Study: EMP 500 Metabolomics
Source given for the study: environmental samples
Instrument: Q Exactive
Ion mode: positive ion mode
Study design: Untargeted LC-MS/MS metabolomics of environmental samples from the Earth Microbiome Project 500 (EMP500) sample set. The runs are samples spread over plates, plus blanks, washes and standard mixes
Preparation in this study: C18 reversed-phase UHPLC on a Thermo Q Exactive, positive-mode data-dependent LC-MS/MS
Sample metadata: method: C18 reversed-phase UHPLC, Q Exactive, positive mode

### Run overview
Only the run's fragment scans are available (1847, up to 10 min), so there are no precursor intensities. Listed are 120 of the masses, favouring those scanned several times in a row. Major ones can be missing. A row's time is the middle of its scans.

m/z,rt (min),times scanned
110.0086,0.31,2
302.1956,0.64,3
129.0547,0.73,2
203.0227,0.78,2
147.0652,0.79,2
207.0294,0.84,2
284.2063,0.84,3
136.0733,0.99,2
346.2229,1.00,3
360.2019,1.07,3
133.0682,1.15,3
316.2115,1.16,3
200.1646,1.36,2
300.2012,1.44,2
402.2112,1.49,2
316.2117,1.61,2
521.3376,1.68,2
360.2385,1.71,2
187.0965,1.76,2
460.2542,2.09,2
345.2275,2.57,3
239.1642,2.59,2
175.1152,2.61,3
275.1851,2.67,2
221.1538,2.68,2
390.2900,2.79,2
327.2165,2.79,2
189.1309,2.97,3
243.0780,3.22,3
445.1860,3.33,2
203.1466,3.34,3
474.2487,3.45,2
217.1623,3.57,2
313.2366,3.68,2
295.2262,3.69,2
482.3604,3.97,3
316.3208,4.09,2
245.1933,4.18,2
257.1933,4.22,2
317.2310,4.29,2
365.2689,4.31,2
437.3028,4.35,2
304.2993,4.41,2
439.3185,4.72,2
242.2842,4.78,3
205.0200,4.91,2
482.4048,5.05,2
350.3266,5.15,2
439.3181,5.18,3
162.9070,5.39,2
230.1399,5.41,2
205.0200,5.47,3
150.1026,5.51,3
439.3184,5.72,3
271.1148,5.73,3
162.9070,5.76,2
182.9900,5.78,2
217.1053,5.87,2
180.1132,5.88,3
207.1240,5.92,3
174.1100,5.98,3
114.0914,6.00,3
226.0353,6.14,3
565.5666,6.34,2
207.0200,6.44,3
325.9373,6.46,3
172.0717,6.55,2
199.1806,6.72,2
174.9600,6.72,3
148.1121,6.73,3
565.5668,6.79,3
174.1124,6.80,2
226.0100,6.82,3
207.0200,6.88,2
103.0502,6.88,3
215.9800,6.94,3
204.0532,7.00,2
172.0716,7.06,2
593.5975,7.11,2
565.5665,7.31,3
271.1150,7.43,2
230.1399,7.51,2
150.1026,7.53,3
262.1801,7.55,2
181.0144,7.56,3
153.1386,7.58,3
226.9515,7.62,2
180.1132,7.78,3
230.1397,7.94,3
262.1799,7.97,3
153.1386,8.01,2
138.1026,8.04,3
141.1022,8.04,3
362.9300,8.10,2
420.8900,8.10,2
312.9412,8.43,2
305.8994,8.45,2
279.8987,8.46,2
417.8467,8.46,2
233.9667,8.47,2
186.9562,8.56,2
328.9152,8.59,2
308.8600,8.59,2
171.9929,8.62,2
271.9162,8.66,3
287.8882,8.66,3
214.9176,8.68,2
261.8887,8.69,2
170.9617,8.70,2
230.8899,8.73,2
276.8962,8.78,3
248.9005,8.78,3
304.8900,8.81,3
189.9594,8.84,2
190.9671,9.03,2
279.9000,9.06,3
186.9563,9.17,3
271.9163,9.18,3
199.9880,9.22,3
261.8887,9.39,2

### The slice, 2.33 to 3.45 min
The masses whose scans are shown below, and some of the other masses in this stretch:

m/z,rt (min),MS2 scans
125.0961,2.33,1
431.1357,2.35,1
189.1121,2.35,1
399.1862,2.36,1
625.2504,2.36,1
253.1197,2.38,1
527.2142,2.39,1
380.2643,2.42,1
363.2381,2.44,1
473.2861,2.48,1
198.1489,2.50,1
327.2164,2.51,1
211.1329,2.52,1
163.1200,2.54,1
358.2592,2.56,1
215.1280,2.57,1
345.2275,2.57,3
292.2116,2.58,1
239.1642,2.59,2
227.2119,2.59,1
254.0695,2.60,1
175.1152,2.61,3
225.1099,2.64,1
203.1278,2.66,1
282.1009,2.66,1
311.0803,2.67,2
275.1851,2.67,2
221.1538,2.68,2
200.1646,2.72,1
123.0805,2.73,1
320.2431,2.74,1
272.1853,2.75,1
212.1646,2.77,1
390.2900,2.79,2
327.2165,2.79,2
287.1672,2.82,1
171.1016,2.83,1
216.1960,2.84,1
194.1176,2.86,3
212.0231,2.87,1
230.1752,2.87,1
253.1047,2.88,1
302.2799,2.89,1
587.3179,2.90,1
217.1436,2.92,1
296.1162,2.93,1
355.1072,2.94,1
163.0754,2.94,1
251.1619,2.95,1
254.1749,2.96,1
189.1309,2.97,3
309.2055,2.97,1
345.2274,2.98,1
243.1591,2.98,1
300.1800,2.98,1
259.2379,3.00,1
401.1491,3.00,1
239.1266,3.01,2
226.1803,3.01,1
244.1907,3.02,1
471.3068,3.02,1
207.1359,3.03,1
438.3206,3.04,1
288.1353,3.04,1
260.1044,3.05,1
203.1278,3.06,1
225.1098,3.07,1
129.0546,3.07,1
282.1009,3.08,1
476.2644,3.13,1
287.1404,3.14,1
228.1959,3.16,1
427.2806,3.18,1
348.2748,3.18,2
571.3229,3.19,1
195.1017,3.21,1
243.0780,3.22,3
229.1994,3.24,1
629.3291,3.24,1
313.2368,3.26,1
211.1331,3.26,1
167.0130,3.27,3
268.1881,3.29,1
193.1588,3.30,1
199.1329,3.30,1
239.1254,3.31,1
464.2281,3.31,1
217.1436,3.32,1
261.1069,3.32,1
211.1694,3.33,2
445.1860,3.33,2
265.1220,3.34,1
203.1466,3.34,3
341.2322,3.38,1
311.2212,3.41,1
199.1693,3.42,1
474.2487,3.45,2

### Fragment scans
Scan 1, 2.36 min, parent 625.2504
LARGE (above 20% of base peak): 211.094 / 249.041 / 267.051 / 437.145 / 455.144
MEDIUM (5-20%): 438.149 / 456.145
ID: Ion C30H41O14+, likely [M+H]+ of C30H40O14; structure open. This scan alone may not settle the call.
Peak assignments: m/z 267.051 C12H11O7+ | m/z 437.145 C21H25O10+
Ranked candidates for C30H40O14 [M+H]+: COc1cc(C(=O)OCC2OC(OC3CC4(C)COC(C)(C3)C4(O)C=CC(C)=CC(=O)O)C(O)C(O)C2O)cc(OC)c1O 0.18 | none of these 0.82

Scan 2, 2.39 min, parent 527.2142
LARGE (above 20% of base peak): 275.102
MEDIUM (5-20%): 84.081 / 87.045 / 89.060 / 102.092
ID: Small ions: 102.092 C5H12NO+, 89.060 C4H9O2+, 87.045 C4H7O2+, 84.081 C5H10N+. Often a marker: 89.060 (polyethylene glycol unit); isomers are possible.

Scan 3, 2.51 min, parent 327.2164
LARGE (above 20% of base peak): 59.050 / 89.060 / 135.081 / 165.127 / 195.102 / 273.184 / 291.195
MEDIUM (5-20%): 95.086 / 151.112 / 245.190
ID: Ion C18H31O5+, likely [M+H]+ of C18H30O5; structure open.
Peak assignments: m/z 59.050 C3H7O+ | m/z 95.086 C7H11+ | m/z 135.081 C9H11O+ | m/z 151.112 C10H15O+ | m/z 165.127 C11H17O+ | m/z 195.102 C11H15O3+ | m/z 245.190 C17H25O+ | m/z 273.184 C18H25O2+ (3 H2O lost) | m/z 291.195 C18H27O3+ (2 H2O lost)

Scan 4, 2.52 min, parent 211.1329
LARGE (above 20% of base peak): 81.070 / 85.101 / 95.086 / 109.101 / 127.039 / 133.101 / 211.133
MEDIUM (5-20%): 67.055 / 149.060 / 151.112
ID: Composition C12H19O3+; not identified further.
Peak assignments: m/z 67.055 C5H7+ | m/z 81.070 C6H9+ | m/z 85.101 C6H13+ | m/z 95.086 C7H11+ | m/z 109.101 C8H13+ | m/z 127.039 C6H7O3+ (C6H12 lost) | m/z 133.101 C10H13+ (C2H6O3 lost) | m/z 149.060 C9H9O2+ | m/z 151.112 C10H15O+ (C2H4O2 lost) | m/z 211.133 C12H19O3+ precursor

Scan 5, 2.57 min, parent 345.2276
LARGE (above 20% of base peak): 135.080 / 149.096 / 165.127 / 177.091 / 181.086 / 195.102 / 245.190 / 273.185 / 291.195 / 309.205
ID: Ion C18H33O6+, likely [M+H]+ of C18H32O6; structure open. Likely class: Fatty Acyls.
Peak assignments: m/z 135.080 C9H11O+ | m/z 149.096 C10H13O+ | m/z 165.127 C11H17O+ | m/z 177.091 C11H13O2+ | m/z 181.086 C10H13O3+ | m/z 245.190 C17H25O+ | m/z 273.185 C18H25O2+ | m/z 291.195 C18H27O3+ (3 H2O lost) | m/z 309.205 C18H29O4+ (2 H2O lost)

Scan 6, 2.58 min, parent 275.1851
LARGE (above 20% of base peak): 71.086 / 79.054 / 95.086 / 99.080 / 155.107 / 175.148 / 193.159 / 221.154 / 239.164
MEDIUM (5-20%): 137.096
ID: Ion C14H27O5+, likely [M+H]+ of C14H26O5; structure open.
Peak assignments: m/z 71.086 C5H11+ | m/z 79.054 C6H7+ | m/z 95.086 C7H11+ | m/z 99.080 C6H11O+ | m/z 137.096 C9H13O+ | m/z 155.107 C9H15O2+ | m/z 175.148 C13H19+ | m/z 193.159 C13H21O+ | m/z 221.154 C14H21O2+ (3 H2O lost) | m/z 239.164 C14H23O3+ (2 H2O lost)

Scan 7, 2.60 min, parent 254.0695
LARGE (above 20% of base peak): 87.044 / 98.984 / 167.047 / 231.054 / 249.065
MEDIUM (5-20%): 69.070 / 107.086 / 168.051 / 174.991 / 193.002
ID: Small ions: 107.086 C8H11+, 87.044 C4H7O2+, 69.070 C5H9+.

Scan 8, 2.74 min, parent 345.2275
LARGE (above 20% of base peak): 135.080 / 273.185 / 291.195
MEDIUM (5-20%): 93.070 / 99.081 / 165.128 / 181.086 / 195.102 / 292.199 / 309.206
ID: Ion C18H33O6+, likely [M+H]+ of C18H32O6; structure open. Likely class: Fatty Acyls.
Peak assignments: m/z 93.070 C7H9+ | m/z 99.081 C6H11O+ | m/z 135.080 C9H11O+ | m/z 165.128 C11H17O+ | m/z 181.086 C10H13O3+ | m/z 273.185 C18H25O2+ | m/z 291.195 C18H27O3+ (3 H2O lost) | m/z 309.206 C18H29O4+ (2 H2O lost)

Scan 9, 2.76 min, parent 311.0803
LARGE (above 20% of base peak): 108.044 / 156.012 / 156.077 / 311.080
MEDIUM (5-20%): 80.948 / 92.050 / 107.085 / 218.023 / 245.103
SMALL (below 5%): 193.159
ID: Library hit: Sulfadimethoxine; C12H14N4O4S; [M+H]+; COc1cc(NS(=O)(=O)c2ccc(N)cc2)nc(OC)n1. Compound class: Benzenoids / Benzene and substituted derivatives.
Peak assignments: m/z 92.050 C6H6N+ (*c1ccc(N)cc1) | m/z 108.044 C6H6NO+ | m/z 156.012 C6H6NO2S+ (*S(=O)(=O)c1ccc(N)cc1) | m/z 156.077 C6H10N3O2+ (*Nc1cc(OC)nc(OC)n1) | m/z 218.023 C6H8N3O4S+ (*S(=O)(=O)Nc1cc(OC)nc(OC)n1) | m/z 245.103 C12H13N4O2+ (H2O2S lost) | m/z 311.080 C12H15N4O4S+ precursor

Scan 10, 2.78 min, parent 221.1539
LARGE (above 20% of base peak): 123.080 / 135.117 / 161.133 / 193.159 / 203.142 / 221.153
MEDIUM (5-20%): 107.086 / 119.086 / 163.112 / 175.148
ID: Composition C14H21O2+; not identified further.
Peak assignments: m/z 107.086 C8H11+ | m/z 119.086 C9H11+ | m/z 123.080 C8H11O+ (C6H10O lost) | m/z 135.117 C10H15+ (C4H6O2 lost) | m/z 161.133 C12H17+ (C2H4O2 lost) | m/z 163.112 C11H15O+ (C3H6O lost) | m/z 175.148 C13H19+ (CH2O2 lost) | m/z 193.159 C13H21O+ (CO lost) | m/z 203.142 C14H19O+ (H2O lost) | m/z 221.153 C14H21O2+ precursor

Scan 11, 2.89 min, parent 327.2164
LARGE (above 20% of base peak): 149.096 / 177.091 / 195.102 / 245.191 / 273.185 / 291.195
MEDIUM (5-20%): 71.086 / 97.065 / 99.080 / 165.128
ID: Composition C18H31O5+; not identified further.
Peak assignments: m/z 71.086 C5H11+ | m/z 97.065 C6H9O+ | m/z 99.080 C6H11O+ | m/z 149.096 C10H13O+ | m/z 165.128 C11H17O+ | m/z 177.091 C11H13O2+ | m/z 195.102 C11H15O3+ | m/z 245.191 C17H25O+ | m/z 273.185 C18H25O2+ (3 H2O lost) | m/z 291.195 C18H27O3+ (2 H2O lost)

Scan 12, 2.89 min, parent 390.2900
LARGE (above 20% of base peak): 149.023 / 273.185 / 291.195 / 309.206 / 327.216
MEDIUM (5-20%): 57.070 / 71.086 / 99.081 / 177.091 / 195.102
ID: Small ions: 99.081 C6H11O+, 71.086 C5H11+, 57.070 C4H9+.

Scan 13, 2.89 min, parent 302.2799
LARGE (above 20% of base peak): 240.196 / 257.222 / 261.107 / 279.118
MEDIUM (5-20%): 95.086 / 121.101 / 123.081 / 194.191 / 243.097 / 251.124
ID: Precursor loses C2H7N to 257.222. Small ions: 95.086 C7H11+.

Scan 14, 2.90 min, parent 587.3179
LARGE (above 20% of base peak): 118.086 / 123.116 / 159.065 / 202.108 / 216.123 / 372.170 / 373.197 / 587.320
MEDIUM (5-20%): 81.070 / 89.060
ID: Small ions: 123.116 C9H15+, 118.086 C5H12NO2+, 89.060 C4H9O2+, 81.070 C6H9+. Candidate ion formulas, none certain: C29H51N2O6S2+ 0.08.

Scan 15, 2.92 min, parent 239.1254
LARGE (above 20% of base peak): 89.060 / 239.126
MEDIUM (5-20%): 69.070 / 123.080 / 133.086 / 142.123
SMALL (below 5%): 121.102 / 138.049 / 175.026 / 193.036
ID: Ion formula probably C11H20NaO4+.
Peak assignments: m/z 69.070 C5H9+ | m/z 89.060 C4H9O2+ | m/z 121.102 C9H13+ | m/z 123.080 C8H11O+ | m/z 133.086 C6H13O3+ | m/z 239.126 C11H20NaO4+ precursor

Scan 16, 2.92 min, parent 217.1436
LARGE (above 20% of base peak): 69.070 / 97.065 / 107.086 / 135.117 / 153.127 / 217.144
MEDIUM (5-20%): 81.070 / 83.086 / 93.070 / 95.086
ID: [M+H]+ of C11H20O4, probably Undecanedioic acid, O=C(O)CCCCCCCCCC(=O)O.
Peak assignments: m/z 69.070 C5H9+ | m/z 81.070 C6H9+ | m/z 83.086 C6H11+ | m/z 93.070 C7H9+ | m/z 95.086 C7H11+ | m/z 97.065 C6H9O+ | m/z 107.086 C8H11+ | m/z 135.117 C10H15+ | m/z 153.127 C10H17O+ (CH2O2 + H2O lost) | m/z 217.144 C11H21O4+ precursor
Ranked candidates for C11H20O4 [M+H]+: Undecanedioic acid, O=C(O)CCCCCCCCCC(=O)O 0.86 | none of these 0.14

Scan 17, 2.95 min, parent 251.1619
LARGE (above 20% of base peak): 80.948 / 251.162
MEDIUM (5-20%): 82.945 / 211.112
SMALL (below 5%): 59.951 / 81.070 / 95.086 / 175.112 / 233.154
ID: Ion formula probably C13H24NaO3+. This scan alone may not settle the call.

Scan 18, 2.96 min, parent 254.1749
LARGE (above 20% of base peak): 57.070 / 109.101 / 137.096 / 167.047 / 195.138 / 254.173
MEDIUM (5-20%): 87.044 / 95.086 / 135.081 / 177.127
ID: Ion C14H24NO3+, likely [M+H]+ of C14H23NO3; structure open.
Peak assignments: m/z 57.070 C4H9+ | m/z 87.044 C4H7O2+ | m/z 95.086 C7H11+ | m/z 109.101 C8H13+ | m/z 135.081 C9H11O+ | m/z 137.096 C9H13O+ | m/z 177.127 C12H17O+ (C2H7NO2 lost) | m/z 195.138 C12H19O2+ (C2H5NO lost) | m/z 254.173 C14H24NO3+ precursor
Ranked candidates for C14H23NO3 [M+H]+: 2-(2,4-ditert-butyl-5-oxofuran-2-yl)acetamide, CC(C)(C)C1=CC(CC(N)=O)(C(C)(C)C)OC1=O 0.21 | none of these 0.79

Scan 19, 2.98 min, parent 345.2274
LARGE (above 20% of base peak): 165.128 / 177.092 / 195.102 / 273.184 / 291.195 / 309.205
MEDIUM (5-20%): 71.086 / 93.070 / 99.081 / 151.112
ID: Ion C18H33O6+, likely [M+H]+ of C18H32O6; structure open. Likely class: Fatty Acyls.
Peak assignments: m/z 71.086 C5H11+ | m/z 93.070 C7H9+ | m/z 99.081 C6H11O+ | m/z 151.112 C10H15O+ | m/z 165.128 C11H17O+ | m/z 177.092 C11H13O2+ | m/z 273.184 C18H25O2+ | m/z 291.195 C18H27O3+ (3 H2O lost) | m/z 309.205 C18H29O4+ (2 H2O lost)

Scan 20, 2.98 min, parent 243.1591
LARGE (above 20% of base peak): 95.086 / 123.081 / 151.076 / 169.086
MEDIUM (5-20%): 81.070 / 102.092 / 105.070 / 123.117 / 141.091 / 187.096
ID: Ion C13H23O4+, likely [M+H]+ of C13H22O4; structure open.
Peak assignments: m/z 81.070 C6H9+ | m/z 95.086 C7H11+ | m/z 105.070 C8H9+ | m/z 123.081 C8H11O+ | m/z 123.117 C9H15+ | m/z 141.091 C8H13O2+ | m/z 169.086 C9H13O3+ (C4H10O lost) | m/z 187.096 C9H15O4+ (C4H8 lost)

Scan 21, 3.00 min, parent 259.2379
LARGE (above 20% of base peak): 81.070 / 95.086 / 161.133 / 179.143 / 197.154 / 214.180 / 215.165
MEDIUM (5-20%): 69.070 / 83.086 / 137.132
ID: Ion C14H31N2O2+, likely [M+H]+ of C14H30N2O2; structure open. This scan alone may not settle the call.
Peak assignments: m/z 69.070 C5H9+ | m/z 81.070 C6H9+ | m/z 83.086 C6H11+ | m/z 95.086 C7H11+ | m/z 137.132 C10H17+ | m/z 214.180 C12H24NO2+ (C2H7N lost)

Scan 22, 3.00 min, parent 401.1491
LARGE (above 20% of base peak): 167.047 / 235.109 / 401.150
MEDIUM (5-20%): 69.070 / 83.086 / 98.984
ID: Tentatively CC1(C)COP(=O)(OCC(C)(C)COP2(=O)OCC(C)(C)CO2)OC1 or a related isomer (C15H30O8P2, [M+H]+).
Peak assignments: m/z 69.070 C5H9+ | m/z 83.086 C6H11+ | m/z 98.984 H4O4P+ | m/z 167.047 C5H12O4P+ | m/z 235.109 C10H20O4P+ | m/z 401.150 C15H31O8P2+ precursor
Ranked candidates for C15H30O8P2 [M+H]+: CC1(C)COP(=O)(OCC(C)(C)COP2(=O)OCC(C)(C)CO2)OC1 0.37 | CC1(C)COP(=O)(OCCCCCOP2(=O)OCC(C)(C)CO2)OC1 (in silico) 0.05 | none of these 0.58

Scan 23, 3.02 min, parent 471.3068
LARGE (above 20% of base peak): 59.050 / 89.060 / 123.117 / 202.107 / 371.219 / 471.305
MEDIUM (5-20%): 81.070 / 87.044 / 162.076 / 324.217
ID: Ion formula probably C24H43N2O7+.
Peak assignments: m/z 59.050 C3H7O+ | m/z 81.070 C6H9+ | m/z 87.044 C4H7O2+ | m/z 123.117 C9H15+ | m/z 162.076 C6H12NO4+ | m/z 202.107 C9H16NO4+ | m/z 324.217 C18H30NO4+ | m/z 371.219 C18H31N2O6+ | m/z 471.305 C24H43N2O7+ precursor

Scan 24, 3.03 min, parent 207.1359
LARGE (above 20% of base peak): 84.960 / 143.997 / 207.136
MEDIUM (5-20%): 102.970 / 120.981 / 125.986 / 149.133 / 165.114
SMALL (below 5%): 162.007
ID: Composition C11H20NaO2+; not identified further. This ion alone may not settle the call. Some main peaks are unassigned, so the spectrum may be mixed.

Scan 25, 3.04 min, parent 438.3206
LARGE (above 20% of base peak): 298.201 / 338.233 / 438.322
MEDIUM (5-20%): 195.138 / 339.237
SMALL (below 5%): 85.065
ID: Ion formula probably C25H44NO5+. This scan alone may not settle the call.
Peak assignments: m/z 85.065 C5H9O+ | m/z 195.138 C12H19O2+ | m/z 298.201 C16H28NO4+ | m/z 338.233 C19H32NO4+ | m/z 438.322 C25H44NO5+ precursor

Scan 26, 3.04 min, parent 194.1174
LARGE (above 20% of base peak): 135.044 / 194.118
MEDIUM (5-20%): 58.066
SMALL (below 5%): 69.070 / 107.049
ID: Ion C11H16NO2+, likely [M]+ of C11H16NO2; structure open.
Peak assignments: m/z 58.066 C3H8N+ | m/z 69.070 C5H9+ | m/z 107.049 C7H7O+ (C4H9NO lost) | m/z 135.044 C8H7O2+ (C3H9N lost) | m/z 194.118 C11H16NO2+ precursor
Ranked candidates for C11H16NO2 [M]+: (4-carboxyphenyl)methyl-trimethylazanium, C[N+](C)(C)Cc1ccc(C(=O)O)cc1 0.57 | (3-carboxyphenyl)methyl-trimethylazanium, C[N+](C)(C)Cc1cccc(C(=O)O)c1 0.06 | none of these 0.37

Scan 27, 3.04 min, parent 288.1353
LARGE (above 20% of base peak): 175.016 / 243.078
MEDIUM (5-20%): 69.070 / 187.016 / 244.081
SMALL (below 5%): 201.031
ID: Precursor loses C2H7N to 243.078. Small ions: 69.070 C5H9+. Candidate ion formulas, none certain: C13H23NO4P+ 0.08.

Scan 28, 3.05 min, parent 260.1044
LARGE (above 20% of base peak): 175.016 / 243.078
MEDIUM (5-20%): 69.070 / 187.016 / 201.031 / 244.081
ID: Ion formula probably C11H19NO4P+. This ion alone may not settle the call.
Peak assignments: m/z 69.070 C5H9+ | m/z 175.016 C6H8O4P+ (C5H11N lost) | m/z 187.016 C7H8O4P+ (C4H11N lost) | m/z 201.031 C8H10O4P+ (C3H9N lost) | m/z 243.078 C11H16O4P+ (NH3 lost)

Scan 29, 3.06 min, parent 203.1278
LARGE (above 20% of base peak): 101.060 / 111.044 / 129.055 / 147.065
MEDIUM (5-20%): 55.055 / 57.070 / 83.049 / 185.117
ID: [M+H]+ of C10H18O4; best candidate, uncertain: 6-butoxy-6-oxohexanoic acid, CCCCOC(=O)CCCCC(=O)O. Likely class: Fatty Acyls.
Peak assignments: m/z 55.055 C4H7+ | m/z 57.070 C4H9+ | m/z 83.049 C5H7O+ | m/z 101.060 C5H9O2+ | m/z 111.044 C6H7O2+ | m/z 129.055 C6H9O3+ (C4H10O lost) | m/z 147.065 C6H11O4+ (C4H8 lost) | m/z 185.117 C10H17O3+ (H2O lost)
Ranked candidates for C10H18O4 [M+H]+: 6-butoxy-6-oxohexanoic acid, CCCCOC(=O)CCCCC(=O)O 0.57 | none of these 0.43

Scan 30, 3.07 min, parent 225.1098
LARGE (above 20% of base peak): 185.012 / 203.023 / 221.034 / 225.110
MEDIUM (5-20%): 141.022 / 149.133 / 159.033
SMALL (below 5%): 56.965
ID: Appears at about the same time as scan 29, and the two masses fit one molecule, C10H18O4, as [M+H]+ there and [M+Na]+ here. That would make the ion C10H18NaO4+.

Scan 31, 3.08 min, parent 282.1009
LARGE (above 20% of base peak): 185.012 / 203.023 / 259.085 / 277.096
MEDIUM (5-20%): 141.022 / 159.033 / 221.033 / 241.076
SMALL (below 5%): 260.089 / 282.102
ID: Reads as metal adduct ion.

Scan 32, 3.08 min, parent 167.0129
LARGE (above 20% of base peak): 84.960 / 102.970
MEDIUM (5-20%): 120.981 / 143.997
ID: Reads as inorganic or metal-containing ion.

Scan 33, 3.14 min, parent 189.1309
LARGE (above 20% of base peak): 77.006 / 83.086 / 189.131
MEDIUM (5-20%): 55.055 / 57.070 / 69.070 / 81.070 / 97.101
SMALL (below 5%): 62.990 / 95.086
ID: Ion C10H21OS+, likely [M+H]+ of C10H20OS; structure open.
Peak assignments: m/z 55.055 C4H7+ | m/z 57.070 C4H9+ | m/z 62.990 CH3OS+ | m/z 69.070 C5H9+ | m/z 77.006 C2H5OS+ | m/z 81.070 C6H9+ | m/z 83.086 C6H11+ | m/z 95.086 C7H11+ | m/z 97.101 C7H13+ (C3H8OS lost) | m/z 189.131 C10H21OS+ precursor

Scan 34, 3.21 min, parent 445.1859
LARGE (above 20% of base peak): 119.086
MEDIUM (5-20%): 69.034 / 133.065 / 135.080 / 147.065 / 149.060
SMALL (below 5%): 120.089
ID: Composition C24H29O8+; not identified further.
Peak assignments: m/z 69.034 C4H5O+ | m/z 119.086 C9H11+ | m/z 133.065 C9H9O+ | m/z 135.080 C9H11O+ | m/z 147.065 C6H11O4+ | m/z 149.060 C9H9O2+

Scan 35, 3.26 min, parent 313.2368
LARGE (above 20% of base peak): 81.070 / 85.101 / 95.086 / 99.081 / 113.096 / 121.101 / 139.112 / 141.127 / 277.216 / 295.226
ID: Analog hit: FA 18:1;O2 | [M+H-H2O]+ | delta +15.9949 | +O. Ion formula C18H33O4+. Probably an extra oxygen (hydroxylated or oxidized form); the site is not known. The scaffold is a hypothesis.
Peak assignments: m/z 81.070 C6H9+ | m/z 85.101 C6H13+ | m/z 95.086 C7H11+ | m/z 99.081 C6H11O+ | m/z 113.096 C7H13O+ | m/z 121.101 C9H13+ | m/z 139.112 C9H15O+ | m/z 277.216 C18H29O2+ (2 H2O lost) | m/z 295.226 C18H31O3+ (H2O lost)

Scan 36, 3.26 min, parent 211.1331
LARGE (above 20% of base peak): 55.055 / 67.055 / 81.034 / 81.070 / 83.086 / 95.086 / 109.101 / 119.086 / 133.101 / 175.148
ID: Composition C12H19O3+; not identified further.
Peak assignments: m/z 55.055 C4H7+ | m/z 67.055 C5H7+ | m/z 81.034 C5H5O+ | m/z 81.070 C6H9+ | m/z 83.086 C6H11+ | m/z 95.086 C7H11+ | m/z 109.101 C8H13+ | m/z 119.086 C9H11+ (C3H8O3 lost) | m/z 133.101 C10H13+ (C2H6O3 lost)

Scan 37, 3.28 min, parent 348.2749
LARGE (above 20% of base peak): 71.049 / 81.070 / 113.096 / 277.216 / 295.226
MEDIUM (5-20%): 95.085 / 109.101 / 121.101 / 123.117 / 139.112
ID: Tentatively the lipid FA 18:1;O3 (C18H34O5, [M+NH4]+).
Peak assignments: m/z 71.049 C4H7O+ | m/z 81.070 C6H9+ | m/z 95.085 C7H11+ | m/z 109.101 C8H13+ | m/z 113.096 C7H13O+ | m/z 121.101 C9H13+ | m/z 123.117 C9H15+ | m/z 139.112 C9H15O+ | m/z 277.216 C18H29O2+ | m/z 295.226 C18H31O3+ (2 H2O + NH3 lost)

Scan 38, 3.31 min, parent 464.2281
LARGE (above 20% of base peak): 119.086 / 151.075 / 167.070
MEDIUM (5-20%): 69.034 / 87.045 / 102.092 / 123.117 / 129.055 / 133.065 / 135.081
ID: Ion C24H34NO8+, likely [M+NH4]+ of C24H30O8; structure open.
Peak assignments: m/z 69.034 C4H5O+ | m/z 87.045 C4H7O2+ | m/z 119.086 C9H11+ | m/z 123.117 C9H15+ | m/z 129.055 C6H9O3+ | m/z 133.065 C9H9O+ | m/z 135.081 C9H11O+ | m/z 151.075 C9H11O2+ | m/z 167.070 C9H11O3+
Ranked candidates for C24H30O8 [M+NH4]+: COc1ccc(C2OCC3OC(c4ccc(C)c(C)c4)OC(C(O)CO)C3O2)cc1OC 0.16 | COc1ccc(C2OC3COC(c4ccc(C)c(C)c4)OC3C(C(O)CO)O2)cc1OC 0.03 | none of these 0.81

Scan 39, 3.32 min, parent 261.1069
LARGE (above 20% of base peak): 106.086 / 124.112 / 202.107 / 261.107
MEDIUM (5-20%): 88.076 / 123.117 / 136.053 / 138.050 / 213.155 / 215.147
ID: Small ions: 106.086 C4H12NO2+, 88.076 C4H10NO+.

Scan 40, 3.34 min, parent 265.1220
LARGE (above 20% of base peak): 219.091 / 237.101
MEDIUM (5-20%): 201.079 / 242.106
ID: Ion formula probably C18H17O2+. This ion alone may not settle the call. Some main peaks are unassigned, so the spectrum may be mixed.

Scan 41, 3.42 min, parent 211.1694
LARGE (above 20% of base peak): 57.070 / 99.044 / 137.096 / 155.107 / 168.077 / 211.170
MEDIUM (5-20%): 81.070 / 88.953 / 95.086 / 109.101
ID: Composition C13H23O2+; not identified further.
Peak assignments: m/z 57.070 C4H9+ | m/z 81.070 C6H9+ | m/z 95.086 C7H11+ | m/z 99.044 C5H7O2+ | m/z 109.101 C8H13+ | m/z 137.096 C9H13O+ (C4H10O lost) | m/z 155.107 C9H15O2+ (C4H8 lost) | m/z 211.170 C13H23O2+ precursor

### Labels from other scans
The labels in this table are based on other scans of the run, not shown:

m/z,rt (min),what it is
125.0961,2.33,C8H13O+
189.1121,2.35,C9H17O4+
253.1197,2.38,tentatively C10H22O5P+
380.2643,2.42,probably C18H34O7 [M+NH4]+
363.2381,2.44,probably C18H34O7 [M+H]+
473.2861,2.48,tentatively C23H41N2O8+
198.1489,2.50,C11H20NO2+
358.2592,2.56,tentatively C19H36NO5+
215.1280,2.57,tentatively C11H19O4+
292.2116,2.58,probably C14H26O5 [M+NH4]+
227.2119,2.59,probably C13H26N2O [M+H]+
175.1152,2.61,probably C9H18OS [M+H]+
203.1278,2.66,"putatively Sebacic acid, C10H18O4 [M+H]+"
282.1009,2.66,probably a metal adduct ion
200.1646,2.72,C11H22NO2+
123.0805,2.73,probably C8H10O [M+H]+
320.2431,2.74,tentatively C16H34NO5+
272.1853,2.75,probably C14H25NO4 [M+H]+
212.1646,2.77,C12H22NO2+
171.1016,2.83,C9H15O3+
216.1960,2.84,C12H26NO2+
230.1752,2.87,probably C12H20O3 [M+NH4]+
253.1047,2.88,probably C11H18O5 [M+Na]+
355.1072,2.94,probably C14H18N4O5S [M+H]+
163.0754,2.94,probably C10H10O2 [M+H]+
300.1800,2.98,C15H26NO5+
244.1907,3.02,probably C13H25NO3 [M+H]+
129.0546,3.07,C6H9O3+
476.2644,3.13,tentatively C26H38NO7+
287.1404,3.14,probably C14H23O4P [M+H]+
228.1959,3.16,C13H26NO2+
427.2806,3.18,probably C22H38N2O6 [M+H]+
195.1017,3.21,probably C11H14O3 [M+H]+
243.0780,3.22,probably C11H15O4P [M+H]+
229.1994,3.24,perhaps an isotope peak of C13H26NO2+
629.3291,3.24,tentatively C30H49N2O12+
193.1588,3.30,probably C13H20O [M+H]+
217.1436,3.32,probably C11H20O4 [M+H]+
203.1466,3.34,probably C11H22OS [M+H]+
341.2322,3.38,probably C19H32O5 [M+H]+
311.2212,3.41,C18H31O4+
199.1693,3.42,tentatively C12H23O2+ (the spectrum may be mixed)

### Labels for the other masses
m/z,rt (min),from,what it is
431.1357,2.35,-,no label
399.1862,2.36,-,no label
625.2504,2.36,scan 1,probably C30H40O14 [M+H]+
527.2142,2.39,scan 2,no label
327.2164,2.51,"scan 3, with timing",probably [M+H-H2O]+ of the molecule that gives 345.2275 (C18H32O6)
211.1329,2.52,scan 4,C12H19O3+
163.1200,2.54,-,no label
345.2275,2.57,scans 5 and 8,probably C18H32O6 [M+H]+
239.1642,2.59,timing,probably [M+H-2H2O]+ of the molecule that gives 292.2116 (C14H26O5)
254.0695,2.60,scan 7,no label
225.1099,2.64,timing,probably [M+Na]+ of the molecule that gives 203.1278 (putatively Sebacic acid)
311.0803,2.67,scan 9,"putatively Sulfadimethoxine, C12H14N4O4S [M+H]+, often an added standard"
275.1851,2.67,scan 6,probably C14H26O5 [M+H]+
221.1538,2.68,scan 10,C14H21O2+
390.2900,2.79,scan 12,no label
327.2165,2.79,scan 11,C18H31O5+
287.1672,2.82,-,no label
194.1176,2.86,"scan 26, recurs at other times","probably C11H16NO2 [M]+ (perhaps background, or a peak's tail)"
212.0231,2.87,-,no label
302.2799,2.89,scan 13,no label
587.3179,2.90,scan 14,no label
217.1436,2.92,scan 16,"likely Undecanedioic acid, C11H20O4 [M+H]+"
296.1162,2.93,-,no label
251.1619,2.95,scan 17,tentatively C13H24NaO3+
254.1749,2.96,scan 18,probably C14H23NO3 [M+H]+
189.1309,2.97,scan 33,probably C10H20OS [M+H]+
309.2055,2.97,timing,probably [M+H-2H2O]+ of the molecule that gives 345.2274 (C18H32O6)
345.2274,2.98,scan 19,probably C18H32O6 [M+H]+
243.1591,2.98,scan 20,probably C13H22O4 [M+H]+
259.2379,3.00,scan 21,probably C14H30N2O2 [M+H]+
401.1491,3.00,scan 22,"tentatively CC1(C)COP(=O)(OCC(C)(C)COP2(=O)OCC(C)(C)CO2)OC1 or an isomer, C15H30O8P2 [M+H]+, usually a lab contaminant"
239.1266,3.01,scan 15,tentatively C11H20NaO4+
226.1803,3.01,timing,probably [M+H-H2O]+ of the molecule that gives 244.1907 (C13H25NO3)
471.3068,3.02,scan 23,tentatively C24H43N2O7+
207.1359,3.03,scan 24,probably C11H20NaO2+ (the spectrum may be mixed)
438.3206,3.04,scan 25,tentatively C25H44NO5+
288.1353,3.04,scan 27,no label
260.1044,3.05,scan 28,tentatively C11H19NO4P+
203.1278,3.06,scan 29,"tentatively 6-butoxy-6-oxohexanoic acid, C10H18O4 [M+H]+, usually a lab contaminant"
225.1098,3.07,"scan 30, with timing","probably [M+Na]+ of the molecule that gives 203.1278 (tentatively 6-butoxy-6-oxohexanoic acid), usually a lab contaminant"
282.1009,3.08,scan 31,probably a metal adduct ion
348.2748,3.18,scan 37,"tentatively FA 18:1;O3, C18H34O5 [M+NH4]+"
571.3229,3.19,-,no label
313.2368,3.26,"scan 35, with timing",probably [M+H-H2O]+ of the molecule that gives 348.2748 (tentatively FA 18:1;O3)
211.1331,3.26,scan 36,C12H19O3+
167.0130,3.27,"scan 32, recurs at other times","probably an inorganic or metal-containing ion (perhaps background, or a peak's tail)"
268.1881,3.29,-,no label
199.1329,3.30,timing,probably [M+H-H2O]+ of the molecule that gives 217.1436 (C11H20O4)
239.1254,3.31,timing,probably [M+Na]+ of the molecule that gives 217.1436 (C11H20O4)
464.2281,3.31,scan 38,probably C24H30O8 [M+NH4]+
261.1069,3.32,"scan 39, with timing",probably [M+2Na-H]+ of the molecule that gives 217.1436 (C11H20O4)
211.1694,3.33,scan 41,C13H23O2+
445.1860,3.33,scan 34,C24H29O8+
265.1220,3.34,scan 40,tentatively C18H17O2+ (the spectrum may be mixed)
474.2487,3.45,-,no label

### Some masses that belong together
- At 2.57 min, 2 masses probably come from one molecule, C18H32O6: 345.2275 [M+H]+ and 327.2164 [M+H-H2O]+.
- At 2.58 min, 2 masses probably come from one molecule, C14H26O5: 292.2116 [M+NH4]+ and 239.1642 [M+H-2H2O]+.
- At 2.66 min, 2 masses probably come from one molecule, putatively Sebacic acid (C10H18O4): 203.1278 [M+H]+ and 225.1099 [M+Na]+.
- At 2.98 min, 2 masses probably come from one molecule, C18H32O6: 345.2274 [M+H]+ and 309.2055 [M+H-2H2O]+.
- At 3.02 min, 2 masses probably come from one molecule, C13H25NO3: 244.1907 [M+H]+ and 226.1803 [M+H-H2O]+.
- At 3.06 min, 2 masses probably come from one molecule, tentatively 6-butoxy-6-oxohexanoic acid (C10H18O4), usually a lab contaminant: 203.1278 [M+H]+ and 225.1098 [M+Na]+.
- At 3.18 min, 2 masses probably come from one molecule, tentatively FA 18:1;O3 (C18H34O5): 348.2748 [M+NH4]+ and 313.2368 [M+H-H2O]+.
- At 3.32 min, 4 masses probably come from one molecule, C11H20O4: 217.1436 [M+H]+, 239.1254 [M+Na]+, 199.1329 [M+H-H2O]+ and 261.1069 [M+2Na-H]+.